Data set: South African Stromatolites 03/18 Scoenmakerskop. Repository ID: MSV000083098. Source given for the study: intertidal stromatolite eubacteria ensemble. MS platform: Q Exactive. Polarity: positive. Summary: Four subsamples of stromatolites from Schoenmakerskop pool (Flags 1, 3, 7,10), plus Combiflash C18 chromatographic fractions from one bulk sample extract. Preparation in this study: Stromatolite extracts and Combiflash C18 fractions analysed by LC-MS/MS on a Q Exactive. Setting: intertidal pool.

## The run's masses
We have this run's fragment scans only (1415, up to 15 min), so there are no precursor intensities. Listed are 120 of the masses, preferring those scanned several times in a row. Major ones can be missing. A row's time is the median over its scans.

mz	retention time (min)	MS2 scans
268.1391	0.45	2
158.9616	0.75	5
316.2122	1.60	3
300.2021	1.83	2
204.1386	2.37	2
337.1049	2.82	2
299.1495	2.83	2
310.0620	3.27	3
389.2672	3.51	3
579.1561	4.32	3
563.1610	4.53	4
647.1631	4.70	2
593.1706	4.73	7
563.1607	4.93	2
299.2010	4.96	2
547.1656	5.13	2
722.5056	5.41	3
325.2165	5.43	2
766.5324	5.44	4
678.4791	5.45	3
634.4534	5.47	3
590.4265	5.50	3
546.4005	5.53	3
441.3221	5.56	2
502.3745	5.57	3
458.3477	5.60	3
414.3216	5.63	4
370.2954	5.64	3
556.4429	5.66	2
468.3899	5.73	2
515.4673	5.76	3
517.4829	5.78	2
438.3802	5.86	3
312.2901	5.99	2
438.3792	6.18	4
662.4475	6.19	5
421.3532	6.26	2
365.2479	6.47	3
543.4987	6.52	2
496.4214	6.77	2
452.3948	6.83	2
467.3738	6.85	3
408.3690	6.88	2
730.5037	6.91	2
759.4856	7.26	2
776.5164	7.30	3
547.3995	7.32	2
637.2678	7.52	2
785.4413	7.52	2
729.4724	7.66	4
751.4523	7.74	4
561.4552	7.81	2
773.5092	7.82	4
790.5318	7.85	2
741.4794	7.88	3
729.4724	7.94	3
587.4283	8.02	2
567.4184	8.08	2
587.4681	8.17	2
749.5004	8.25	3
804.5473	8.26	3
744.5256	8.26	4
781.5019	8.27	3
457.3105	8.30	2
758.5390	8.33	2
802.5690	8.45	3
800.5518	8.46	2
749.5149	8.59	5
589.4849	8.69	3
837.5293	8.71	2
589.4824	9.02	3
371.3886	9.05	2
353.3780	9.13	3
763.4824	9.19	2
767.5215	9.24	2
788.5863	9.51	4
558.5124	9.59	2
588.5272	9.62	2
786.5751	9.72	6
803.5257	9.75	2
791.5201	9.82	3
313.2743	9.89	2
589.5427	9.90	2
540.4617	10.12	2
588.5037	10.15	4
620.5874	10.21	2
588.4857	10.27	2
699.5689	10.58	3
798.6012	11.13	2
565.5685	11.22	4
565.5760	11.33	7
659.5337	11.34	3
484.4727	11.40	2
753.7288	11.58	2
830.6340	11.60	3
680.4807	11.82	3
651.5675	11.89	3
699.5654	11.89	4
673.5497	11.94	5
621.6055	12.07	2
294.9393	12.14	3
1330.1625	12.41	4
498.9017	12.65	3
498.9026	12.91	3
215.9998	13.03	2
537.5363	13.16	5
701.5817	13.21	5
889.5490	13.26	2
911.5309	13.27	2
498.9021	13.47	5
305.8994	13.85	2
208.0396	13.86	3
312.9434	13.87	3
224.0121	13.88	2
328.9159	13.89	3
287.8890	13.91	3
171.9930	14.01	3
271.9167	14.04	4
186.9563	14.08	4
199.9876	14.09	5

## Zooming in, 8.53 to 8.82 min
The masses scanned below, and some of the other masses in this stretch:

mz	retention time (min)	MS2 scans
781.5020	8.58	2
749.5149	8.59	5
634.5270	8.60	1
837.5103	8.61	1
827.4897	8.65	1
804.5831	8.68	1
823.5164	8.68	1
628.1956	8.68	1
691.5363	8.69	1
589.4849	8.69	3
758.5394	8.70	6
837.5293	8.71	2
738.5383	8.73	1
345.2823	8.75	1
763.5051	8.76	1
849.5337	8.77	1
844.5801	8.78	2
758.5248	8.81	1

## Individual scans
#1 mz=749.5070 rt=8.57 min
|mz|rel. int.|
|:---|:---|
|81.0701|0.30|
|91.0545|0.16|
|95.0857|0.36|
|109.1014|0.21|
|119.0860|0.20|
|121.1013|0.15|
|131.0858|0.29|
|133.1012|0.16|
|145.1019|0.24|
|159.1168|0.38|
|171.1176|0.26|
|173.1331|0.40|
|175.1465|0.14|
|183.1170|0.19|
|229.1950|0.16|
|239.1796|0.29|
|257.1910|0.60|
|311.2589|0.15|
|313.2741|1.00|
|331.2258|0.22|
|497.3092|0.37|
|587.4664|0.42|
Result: By mass alone: 173.1331 C13H17+, 171.1176 C13H15+, 159.1168 C12H15+, 145.1019 C11H13+, 133.1012 C10H13+, 131.0858 C10H11+, 121.1013 C9H13+, 119.0860 C9H11+, 109.1014 C8H13+, 95.0857 C7H11+, 91.0545 C7H7+, 81.0701 C6H9+. Often a marker: 91.0545 (benzyl or tropylium); isomers are possible. Formula candidates: C40H69N4O9+, score 0.11; C38H74N2O10P+, score 0.10.

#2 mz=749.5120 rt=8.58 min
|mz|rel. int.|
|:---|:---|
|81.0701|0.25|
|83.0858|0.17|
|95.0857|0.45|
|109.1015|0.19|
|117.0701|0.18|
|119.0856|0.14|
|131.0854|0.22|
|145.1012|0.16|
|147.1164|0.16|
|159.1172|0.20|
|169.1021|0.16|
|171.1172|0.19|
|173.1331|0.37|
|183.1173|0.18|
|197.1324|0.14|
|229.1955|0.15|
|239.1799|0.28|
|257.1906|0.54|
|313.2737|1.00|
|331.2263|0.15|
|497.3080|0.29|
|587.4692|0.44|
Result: By mass alone: 173.1331 C13H17+, 171.1172 C13H15+, 159.1172 C12H15+, 147.1164 C11H15+, 145.1012 C11H13+, 131.0854 C10H11+, 119.0856 C9H11+, 117.0701 C9H9+, 109.1015 C8H13+, 95.0857 C7H11+, 83.0858 C6H11+, 81.0701 C6H9+.

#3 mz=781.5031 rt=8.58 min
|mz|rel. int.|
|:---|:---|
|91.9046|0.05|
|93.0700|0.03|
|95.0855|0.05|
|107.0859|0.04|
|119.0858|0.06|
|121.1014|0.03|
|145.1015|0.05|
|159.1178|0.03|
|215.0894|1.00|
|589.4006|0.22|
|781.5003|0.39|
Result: C48H70NaO7+; most likely C48H70O7 as [M+Na]+. No structure assigned. (p = 0.98). Likely class: Prenol lipids.
Fragment ions:
  95.0855 C7H11+
  119.0858 C9H11+
  145.1015 C11H13+
  215.0894 C8H16NaO5+
  589.4006 C40H54NaO2+
  781.5003 precursor
Ranked candidates for C48H70O7 [M+Na]+:
  0.43 Myxol 2'-(2,4-di-O-methyl-fucoside), COC1C(C)OC(OC(C=CC(C)=CC=CC(C)=CC=CC(C)=CC=CC=C(C)C=CC=C(C)C=CC2=C(C)CC(O)CC2(C)C)C(C)(C)O)C(OC)C1O
  0.57 none of these

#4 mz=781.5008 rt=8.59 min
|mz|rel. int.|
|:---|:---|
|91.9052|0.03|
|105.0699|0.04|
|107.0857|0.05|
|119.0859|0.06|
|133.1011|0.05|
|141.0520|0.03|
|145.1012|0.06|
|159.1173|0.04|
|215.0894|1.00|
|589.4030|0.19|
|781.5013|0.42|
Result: C48H70NaO7+; most likely C48H70O7 as [M+Na]+. No structure assigned. (p = 0.97).
Fragment ions:
  105.0699 C8H9+
  107.0857 C8H11+
  119.0859 C9H11+
  133.1011 C10H13+
  145.1012 C11H13+
  159.1173 C12H15+
  215.0894 C8H16NaO5+
  589.4030 C40H54NaO2+
  781.5013 precursor
Ranked candidates for C48H70O7 [M+Na]+:
  0.43 Myxol 2'-(2,4-di-O-methyl-fucoside), COC1C(C)OC(OC(C=CC(C)=CC=CC(C)=CC=CC(C)=CC=CC=C(C)C=CC=C(C)C=CC2=C(C)CC(O)CC2(C)C)C(C)(C)O)C(OC)C1O
  0.57 none of these

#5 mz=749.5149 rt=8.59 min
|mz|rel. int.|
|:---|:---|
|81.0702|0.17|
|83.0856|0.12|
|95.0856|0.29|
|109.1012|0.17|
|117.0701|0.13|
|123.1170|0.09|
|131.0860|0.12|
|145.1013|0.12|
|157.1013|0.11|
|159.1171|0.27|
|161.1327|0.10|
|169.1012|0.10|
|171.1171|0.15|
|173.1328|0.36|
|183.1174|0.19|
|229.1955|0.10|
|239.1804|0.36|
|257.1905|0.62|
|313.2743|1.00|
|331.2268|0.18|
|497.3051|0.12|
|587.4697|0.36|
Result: Formula candidates: C50H69O5+, score 0.57; C43H74O8P+, score 0.09. If right, neutral C50H68O5, [M+H]+. Under C50H69O5+: fragment formulas: 497.3051 C34H41O3+, 331.2268 C21H31O3+, 313.2743 C19H37O3+, 257.1905 C18H25O+, 239.1804 C18H23+, 229.1955 C17H25+, 183.1174 C14H15+, 173.1328 C13H17+, 171.1171 C13H15+, 169.1012 C13H13+, 161.1327 C12H17+, 159.1171 C12H15+, 157.1013 C12H13+, 145.1013 C11H13+, 131.0860 C10H11+, 123.1170 C9H15+, 117.0701 C9H9+, 109.1012 C8H13+, 95.0856 C7H11+, 83.0856 C6H11+, 81.0702 C6H9+.

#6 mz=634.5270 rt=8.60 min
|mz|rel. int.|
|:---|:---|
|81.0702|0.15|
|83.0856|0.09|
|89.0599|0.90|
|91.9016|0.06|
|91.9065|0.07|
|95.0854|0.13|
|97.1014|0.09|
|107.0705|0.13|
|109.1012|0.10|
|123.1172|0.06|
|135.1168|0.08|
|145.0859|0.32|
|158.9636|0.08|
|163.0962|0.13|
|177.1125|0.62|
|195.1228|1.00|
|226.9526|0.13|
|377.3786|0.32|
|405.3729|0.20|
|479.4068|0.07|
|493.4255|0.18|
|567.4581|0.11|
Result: By mass alone: 145.0859 C7H13O3+, 135.1168 C10H15+, 123.1172 C9H15+, 109.1012 C8H13+, 107.0705 C4H11O3+, 97.1014 C7H13+, 95.0854 C7H11+, 89.0599 C4H9O2+, 83.0856 C6H11+, 81.0702 C6H9+. Often a marker: 89.0599 (polyethylene glycol unit); isomers are possible. Formula candidates: C35H72NO8+, score 0.22.

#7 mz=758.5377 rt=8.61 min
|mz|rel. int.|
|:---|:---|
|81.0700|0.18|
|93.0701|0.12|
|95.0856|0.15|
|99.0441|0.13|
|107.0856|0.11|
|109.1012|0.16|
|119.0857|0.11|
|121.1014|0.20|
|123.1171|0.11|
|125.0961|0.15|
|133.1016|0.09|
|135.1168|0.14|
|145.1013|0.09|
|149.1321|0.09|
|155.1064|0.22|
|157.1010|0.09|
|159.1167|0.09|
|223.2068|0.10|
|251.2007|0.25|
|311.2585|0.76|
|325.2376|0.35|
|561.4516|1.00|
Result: By mass alone: 159.1167 C12H15+, 157.1010 C12H13+, 155.1064 C9H15O2+, 149.1321 C11H17+, 145.1013 C11H13+, 135.1168 C10H15+, 133.1016 C10H13+, 125.0961 C8H13O+, 123.1171 C9H15+, 121.1014 C9H13+, 119.0857 C9H11+, 109.1012 C8H13+, 107.0856 C8H11+, 99.0441 C5H7O2+, 95.0856 C7H11+, 93.0701 C7H9+, 81.0700 C6H9+. Formula candidates: C48H72NO6+, score 0.18.

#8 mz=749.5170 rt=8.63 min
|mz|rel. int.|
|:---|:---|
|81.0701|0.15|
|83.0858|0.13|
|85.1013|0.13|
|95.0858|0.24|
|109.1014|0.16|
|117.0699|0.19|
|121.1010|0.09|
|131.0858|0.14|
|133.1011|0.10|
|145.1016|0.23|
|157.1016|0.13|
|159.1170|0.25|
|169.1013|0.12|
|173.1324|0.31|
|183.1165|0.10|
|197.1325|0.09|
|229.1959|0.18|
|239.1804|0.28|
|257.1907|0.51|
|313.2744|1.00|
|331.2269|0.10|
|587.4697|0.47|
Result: By mass alone: 173.1324 C13H17+, 169.1013 C13H13+, 159.1170 C12H15+, 157.1016 C12H13+, 145.1016 C11H13+, 133.1011 C10H13+, 131.0858 C10H11+, 121.1010 C9H13+, 117.0699 C9H9+, 109.1014 C8H13+, 95.0858 C7H11+, 85.1013 C6H13+, 83.0858 C6H11+, 81.0701 C6H9+. Formula candidates: C38H73N2O12+, score 0.36.

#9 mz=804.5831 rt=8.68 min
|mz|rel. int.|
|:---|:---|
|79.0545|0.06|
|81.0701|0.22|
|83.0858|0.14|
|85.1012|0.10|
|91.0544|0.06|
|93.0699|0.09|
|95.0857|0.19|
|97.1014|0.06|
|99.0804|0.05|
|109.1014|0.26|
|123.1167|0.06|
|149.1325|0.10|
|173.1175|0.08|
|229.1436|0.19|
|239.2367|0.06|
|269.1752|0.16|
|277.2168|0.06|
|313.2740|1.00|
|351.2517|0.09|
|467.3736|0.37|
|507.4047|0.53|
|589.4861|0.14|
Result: By mass alone: 173.1175 C9H17O3+, 149.1325 C11H17+, 123.1167 C9H15+, 109.1014 C8H13+, 99.0804 C6H11O+, 97.1014 C7H13+, 95.0857 C7H11+, 93.0699 C7H9+, 91.0544 C7H7+, 85.1012 C6H13+, 83.0858 C6H11+, 81.0701 C6H9+, 79.0545 C6H7+.

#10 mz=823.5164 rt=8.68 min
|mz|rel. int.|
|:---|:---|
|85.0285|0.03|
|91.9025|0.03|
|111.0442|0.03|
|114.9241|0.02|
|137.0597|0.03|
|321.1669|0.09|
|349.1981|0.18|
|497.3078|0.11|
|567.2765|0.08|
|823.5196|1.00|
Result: By mass alone: 111.0442 C6H7O2+, 85.0285 C4H5O2+.

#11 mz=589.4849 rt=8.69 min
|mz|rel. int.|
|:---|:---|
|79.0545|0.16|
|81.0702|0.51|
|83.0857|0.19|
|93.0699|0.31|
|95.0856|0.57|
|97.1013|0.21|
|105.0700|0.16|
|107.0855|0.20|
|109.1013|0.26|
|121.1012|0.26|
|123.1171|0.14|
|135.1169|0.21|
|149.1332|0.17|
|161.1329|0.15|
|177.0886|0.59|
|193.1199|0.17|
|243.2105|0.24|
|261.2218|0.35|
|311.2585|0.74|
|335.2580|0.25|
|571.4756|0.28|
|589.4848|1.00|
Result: C37H65O5+; most likely C37H64O5 as [M+H]+. No structure assigned. (p = 0.93). Likely class: Glycerolipids.
Fragment ions:
  79.0545 C6H7+
  81.0702 C6H9+
  83.0857 C6H11+
  93.0699 C7H9+
  95.0856 C7H11+
  97.1013 C7H13+
  105.0700 C8H9+
  107.0855 C8H11+
  109.1013 C8H13+
  121.1012 C9H13+
  123.1171 C9H15+
  135.1169 C10H15+
  149.1332 C11H17+
  161.1329 C12H17+
  243.2105 C18H27+
  261.2218 C18H29O+
  311.2585 C19H35O3+
  335.2580 C21H35O3+
  589.4848 precursor

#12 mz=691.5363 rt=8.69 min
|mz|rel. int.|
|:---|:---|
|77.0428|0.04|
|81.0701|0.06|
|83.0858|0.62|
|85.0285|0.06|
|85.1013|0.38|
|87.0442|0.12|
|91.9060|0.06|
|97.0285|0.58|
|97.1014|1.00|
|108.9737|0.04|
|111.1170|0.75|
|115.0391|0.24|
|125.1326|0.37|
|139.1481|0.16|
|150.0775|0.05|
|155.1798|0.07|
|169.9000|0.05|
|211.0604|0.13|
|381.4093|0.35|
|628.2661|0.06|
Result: Formula candidates: C38H75O10+, score 0.60. If right, neutral C38H74O10, [M+H]+. Under C38H75O10+: assigned ions: 381.4093 C26H53O+, 211.0604 C10H11O5+, 155.1798 C11H23+, 139.1481 C10H19+, 125.1326 C9H17+, 115.0391 C5H7O3+, 111.1170 C8H15+, 97.1014 C7H13+, 97.0285 C5H5O2+, 87.0442 C4H7O2+, 85.1013 C6H13+, 85.0285 C4H5O2+, 83.0858 C6H11+, 81.0701 C6H9+.

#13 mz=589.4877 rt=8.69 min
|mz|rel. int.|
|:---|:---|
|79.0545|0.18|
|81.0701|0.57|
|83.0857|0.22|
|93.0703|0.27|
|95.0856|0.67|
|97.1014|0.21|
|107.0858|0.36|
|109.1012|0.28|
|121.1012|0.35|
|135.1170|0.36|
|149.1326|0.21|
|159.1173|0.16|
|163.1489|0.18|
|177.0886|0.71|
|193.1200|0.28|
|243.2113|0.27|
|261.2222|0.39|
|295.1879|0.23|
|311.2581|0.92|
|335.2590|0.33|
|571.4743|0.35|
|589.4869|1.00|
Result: By mass alone: 163.1489 C12H19+, 159.1173 C12H15+, 149.1326 C11H17+, 135.1170 C10H15+, 121.1012 C9H13+, 109.1012 C8H13+, 107.0858 C8H11+, 97.1014 C7H13+, 95.0856 C7H11+, 93.0703 C7H9+, 83.0857 C6H11+, 81.0701 C6H9+, 79.0545 C6H7+.

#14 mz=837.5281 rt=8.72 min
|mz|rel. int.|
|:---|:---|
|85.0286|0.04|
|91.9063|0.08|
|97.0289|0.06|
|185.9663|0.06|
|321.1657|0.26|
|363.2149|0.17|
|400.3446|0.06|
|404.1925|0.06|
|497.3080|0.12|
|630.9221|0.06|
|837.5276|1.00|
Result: By mass alone: 97.0289 C5H5O2+, 85.0286 C4H5O2+.

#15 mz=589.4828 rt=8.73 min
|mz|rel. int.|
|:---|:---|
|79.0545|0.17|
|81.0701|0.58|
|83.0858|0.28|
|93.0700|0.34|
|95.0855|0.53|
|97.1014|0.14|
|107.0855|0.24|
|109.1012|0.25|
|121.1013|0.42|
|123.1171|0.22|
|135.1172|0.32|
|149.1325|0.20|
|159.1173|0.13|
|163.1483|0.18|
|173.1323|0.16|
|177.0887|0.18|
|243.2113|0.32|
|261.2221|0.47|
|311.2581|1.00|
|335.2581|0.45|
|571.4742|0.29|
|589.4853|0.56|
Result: C37H65O5+; most likely C37H64O5 as [M+H]+. No structure assigned. (p = 0.94).
Fragment ions:
  79.0545 C6H7+
  81.0701 C6H9+
  83.0858 C6H11+
  93.0700 C7H9+
  95.0855 C7H11+
  97.1014 C7H13+
  107.0855 C8H11+
  109.1012 C8H13+
  121.1013 C9H13+
  123.1171 C9H15+
  135.1172 C10H15+
  149.1325 C11H17+
  159.1173 C12H15+
  163.1483 C12H19+
  173.1323 C13H17+
  243.2113 C18H27+
  261.2221 C18H29O+
  311.2581 C19H35O3+
  335.2581 C21H35O3+
  571.4742 C37H63O4+ (H2O lost)
  589.4853 precursor

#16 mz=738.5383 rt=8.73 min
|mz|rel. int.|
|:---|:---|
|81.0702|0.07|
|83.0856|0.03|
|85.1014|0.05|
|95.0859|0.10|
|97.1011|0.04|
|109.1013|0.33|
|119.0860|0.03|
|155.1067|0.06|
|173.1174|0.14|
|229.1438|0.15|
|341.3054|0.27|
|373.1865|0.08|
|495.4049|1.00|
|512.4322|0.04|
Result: By mass alone: 173.1174 C9H17O3+, 155.1067 C9H15O2+, 109.1013 C8H13+, 95.0859 C7H11+, 81.0702 C6H9+.

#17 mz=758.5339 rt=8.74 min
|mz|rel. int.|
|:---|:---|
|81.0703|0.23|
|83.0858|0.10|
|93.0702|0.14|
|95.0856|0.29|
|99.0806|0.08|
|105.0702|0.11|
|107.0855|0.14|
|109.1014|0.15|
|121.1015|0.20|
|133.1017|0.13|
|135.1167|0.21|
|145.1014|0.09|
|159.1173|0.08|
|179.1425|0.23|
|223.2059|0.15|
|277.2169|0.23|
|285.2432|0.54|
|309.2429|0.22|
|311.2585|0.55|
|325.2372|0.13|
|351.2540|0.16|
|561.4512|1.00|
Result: Ion formula probably C41H77NO9P+. (p = 0.61).
Fragment ions:
  81.0703 C6H9+
  83.0858 C6H11+
  93.0702 C7H9+
  95.0856 C7H11+
  99.0806 C6H11O+
  105.0702 C8H9+
  107.0855 C8H11+
  109.1014 C8H13+
  121.1015 C9H13+
  133.1017 C10H13+
  135.1167 C10H15+
  145.1014 C11H13+
  159.1173 C12H15+
  179.1425 C12H19O+
  223.2059 C15H27O+
  277.2169 C18H29O2+
  285.2432 C17H33O3+
  309.2429 C19H33O3+
  311.2585 C19H35O3+
  325.2372 C19H33O4+
  351.2540 C21H35O4+
  561.4512 C35H61O5+

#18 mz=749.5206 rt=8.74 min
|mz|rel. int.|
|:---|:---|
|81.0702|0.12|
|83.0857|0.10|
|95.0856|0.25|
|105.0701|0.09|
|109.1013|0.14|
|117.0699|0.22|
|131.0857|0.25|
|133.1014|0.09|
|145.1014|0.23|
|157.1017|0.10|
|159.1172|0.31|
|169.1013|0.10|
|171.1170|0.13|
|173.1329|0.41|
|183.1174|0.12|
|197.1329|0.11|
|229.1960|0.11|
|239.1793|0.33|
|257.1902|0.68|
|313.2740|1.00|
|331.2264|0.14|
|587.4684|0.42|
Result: Losses from the precursor: C6H10O5 to 587.4684. Formula candidates: C43H73O10+, score 0.78. If right, neutral C43H72O10, [M+H]+. Under C43H73O10+: fragments: 587.4684 C37H63O5+, 331.2264 C21H31O3+, 313.2740 C19H37O3+, 257.1902 C18H25O+, 239.1793 C18H23+, 229.1960 C17H25+, 197.1329 C15H17+, 183.1174 C14H15+, 173.1329 C13H17+, 171.1170 C13H15+, 169.1013 C13H13+, 159.1172 C12H15+, 157.1017 C12H13+, 145.1014 C11H13+, 133.1014 C10H13+, 131.0857 C10H11+, 117.0699 C9H9+, 109.1013 C8H13+, 105.0701 C8H9+, 95.0856 C7H11+, 83.0857 C6H11+, 81.0702 C6H9+.

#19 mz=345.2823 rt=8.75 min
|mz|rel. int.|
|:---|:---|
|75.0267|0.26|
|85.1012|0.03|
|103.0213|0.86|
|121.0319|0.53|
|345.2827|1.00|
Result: C20H41O2S+; most likely C20H40O2S as [M+H]+. No structure assigned. (p = 0.96).
Fragment ions:
  75.0267 C3H7S+
  103.0213 C4H7OS+
  121.0319 C4H9O2S+
  345.2827 precursor
Ranked candidates for C20H40O2S [M+H]+:
  0.15 CCCCCCCCCCCCCCCCOC(=O)CCSC (in silico)
  0.85 none of these

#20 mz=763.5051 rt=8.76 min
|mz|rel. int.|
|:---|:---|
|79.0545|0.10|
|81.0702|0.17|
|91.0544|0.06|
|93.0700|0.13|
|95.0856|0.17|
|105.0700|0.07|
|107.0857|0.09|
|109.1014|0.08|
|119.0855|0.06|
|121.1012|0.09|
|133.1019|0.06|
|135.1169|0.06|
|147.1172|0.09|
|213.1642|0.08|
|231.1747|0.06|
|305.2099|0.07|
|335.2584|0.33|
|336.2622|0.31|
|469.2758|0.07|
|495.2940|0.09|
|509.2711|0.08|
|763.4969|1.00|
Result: By mass alone: 147.1172 C11H15+, 135.1169 C10H15+, 133.1019 C10H13+, 121.1012 C9H13+, 119.0855 C9H11+, 109.1014 C8H13+, 107.0857 C8H11+, 105.0700 C8H9+, 95.0856 C7H11+, 93.0700 C7H9+, 91.0544 C7H7+, 81.0702 C6H9+, 79.0545 C6H7+. Often a marker: 91.0544 (benzyl or tropylium); isomers are possible.

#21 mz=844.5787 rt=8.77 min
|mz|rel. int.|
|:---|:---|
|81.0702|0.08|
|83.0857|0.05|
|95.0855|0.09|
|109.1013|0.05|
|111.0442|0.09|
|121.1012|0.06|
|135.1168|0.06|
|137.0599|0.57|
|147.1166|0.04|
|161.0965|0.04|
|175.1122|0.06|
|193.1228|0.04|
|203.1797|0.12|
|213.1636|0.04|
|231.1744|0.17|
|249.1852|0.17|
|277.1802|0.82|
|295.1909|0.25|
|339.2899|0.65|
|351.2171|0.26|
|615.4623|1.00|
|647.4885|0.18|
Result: Ion formula probably C45H82NO13+. (p = 0.65).
Fragment ions:
  81.0702 C6H9+
  83.0857 C6H11+
  95.0855 C7H11+
  109.1013 C8H13+
  111.0442 C6H7O2+
  121.1012 C9H13+
  135.1168 C10H15+
  137.0599 C8H9O2+
  161.0965 C11H13O+
  175.1122 C12H15O+
  203.1797 C15H23+
  231.1744 C16H23O+
  249.1852 C16H25O2+
  277.1802 C17H25O3+
  295.1909 C17H27O4+
  339.2899 C21H39O3+
  351.2171 C20H31O5+
  647.4885 C39H67O7+

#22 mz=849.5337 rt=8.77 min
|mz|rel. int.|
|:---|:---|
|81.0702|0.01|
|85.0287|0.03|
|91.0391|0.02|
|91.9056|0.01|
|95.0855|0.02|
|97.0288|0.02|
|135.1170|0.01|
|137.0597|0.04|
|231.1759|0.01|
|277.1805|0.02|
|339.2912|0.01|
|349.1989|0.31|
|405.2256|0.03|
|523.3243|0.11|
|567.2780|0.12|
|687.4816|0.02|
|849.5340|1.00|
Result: By mass alone: 97.0288 C5H5O2+, 95.0855 C7H11+, 85.0287 C4H5O2+.

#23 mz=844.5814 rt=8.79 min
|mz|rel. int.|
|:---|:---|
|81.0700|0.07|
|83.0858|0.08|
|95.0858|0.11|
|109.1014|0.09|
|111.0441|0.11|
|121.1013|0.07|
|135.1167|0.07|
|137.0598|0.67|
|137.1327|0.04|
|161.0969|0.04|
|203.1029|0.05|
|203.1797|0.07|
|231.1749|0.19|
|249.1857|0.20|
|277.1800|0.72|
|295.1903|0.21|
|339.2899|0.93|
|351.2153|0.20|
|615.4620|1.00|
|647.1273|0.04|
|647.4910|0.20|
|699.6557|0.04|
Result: Ion formula probably C45H82NO13+. (p = 0.65).
Fragment ions:
  81.0700 C6H9+
  83.0858 C6H11+
  95.0858 C7H11+
  109.1014 C8H13+
  111.0441 C6H7O2+
  121.1013 C9H13+
  135.1167 C10H15+
  137.0598 C8H9O2+
  137.1327 C10H17+
  161.0969 C11H13O+
  203.1797 C15H23+
  231.1749 C16H23O+
  249.1857 C16H25O2+
  277.1800 C17H25O3+
  295.1903 C17H27O4+
  339.2899 C21H39O3+

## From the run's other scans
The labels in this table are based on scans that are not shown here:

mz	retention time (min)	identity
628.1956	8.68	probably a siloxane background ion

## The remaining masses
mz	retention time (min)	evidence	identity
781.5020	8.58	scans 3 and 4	probably C48H70O7 [M+Na]+
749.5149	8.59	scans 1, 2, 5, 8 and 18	unlabelled
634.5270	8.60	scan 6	unlabelled
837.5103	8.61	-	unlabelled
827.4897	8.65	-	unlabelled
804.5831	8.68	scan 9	unlabelled
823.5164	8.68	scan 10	unlabelled
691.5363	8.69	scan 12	unlabelled
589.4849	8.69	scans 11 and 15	probably C37H64O5 [M+H]+
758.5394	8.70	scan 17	tentatively C41H77NO9P+
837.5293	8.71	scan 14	unlabelled
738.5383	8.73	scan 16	unlabelled
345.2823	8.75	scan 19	probably C20H40O2S [M+H]+
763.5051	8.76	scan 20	unlabelled
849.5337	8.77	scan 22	unlabelled
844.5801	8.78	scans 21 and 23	tentatively C45H82NO13+
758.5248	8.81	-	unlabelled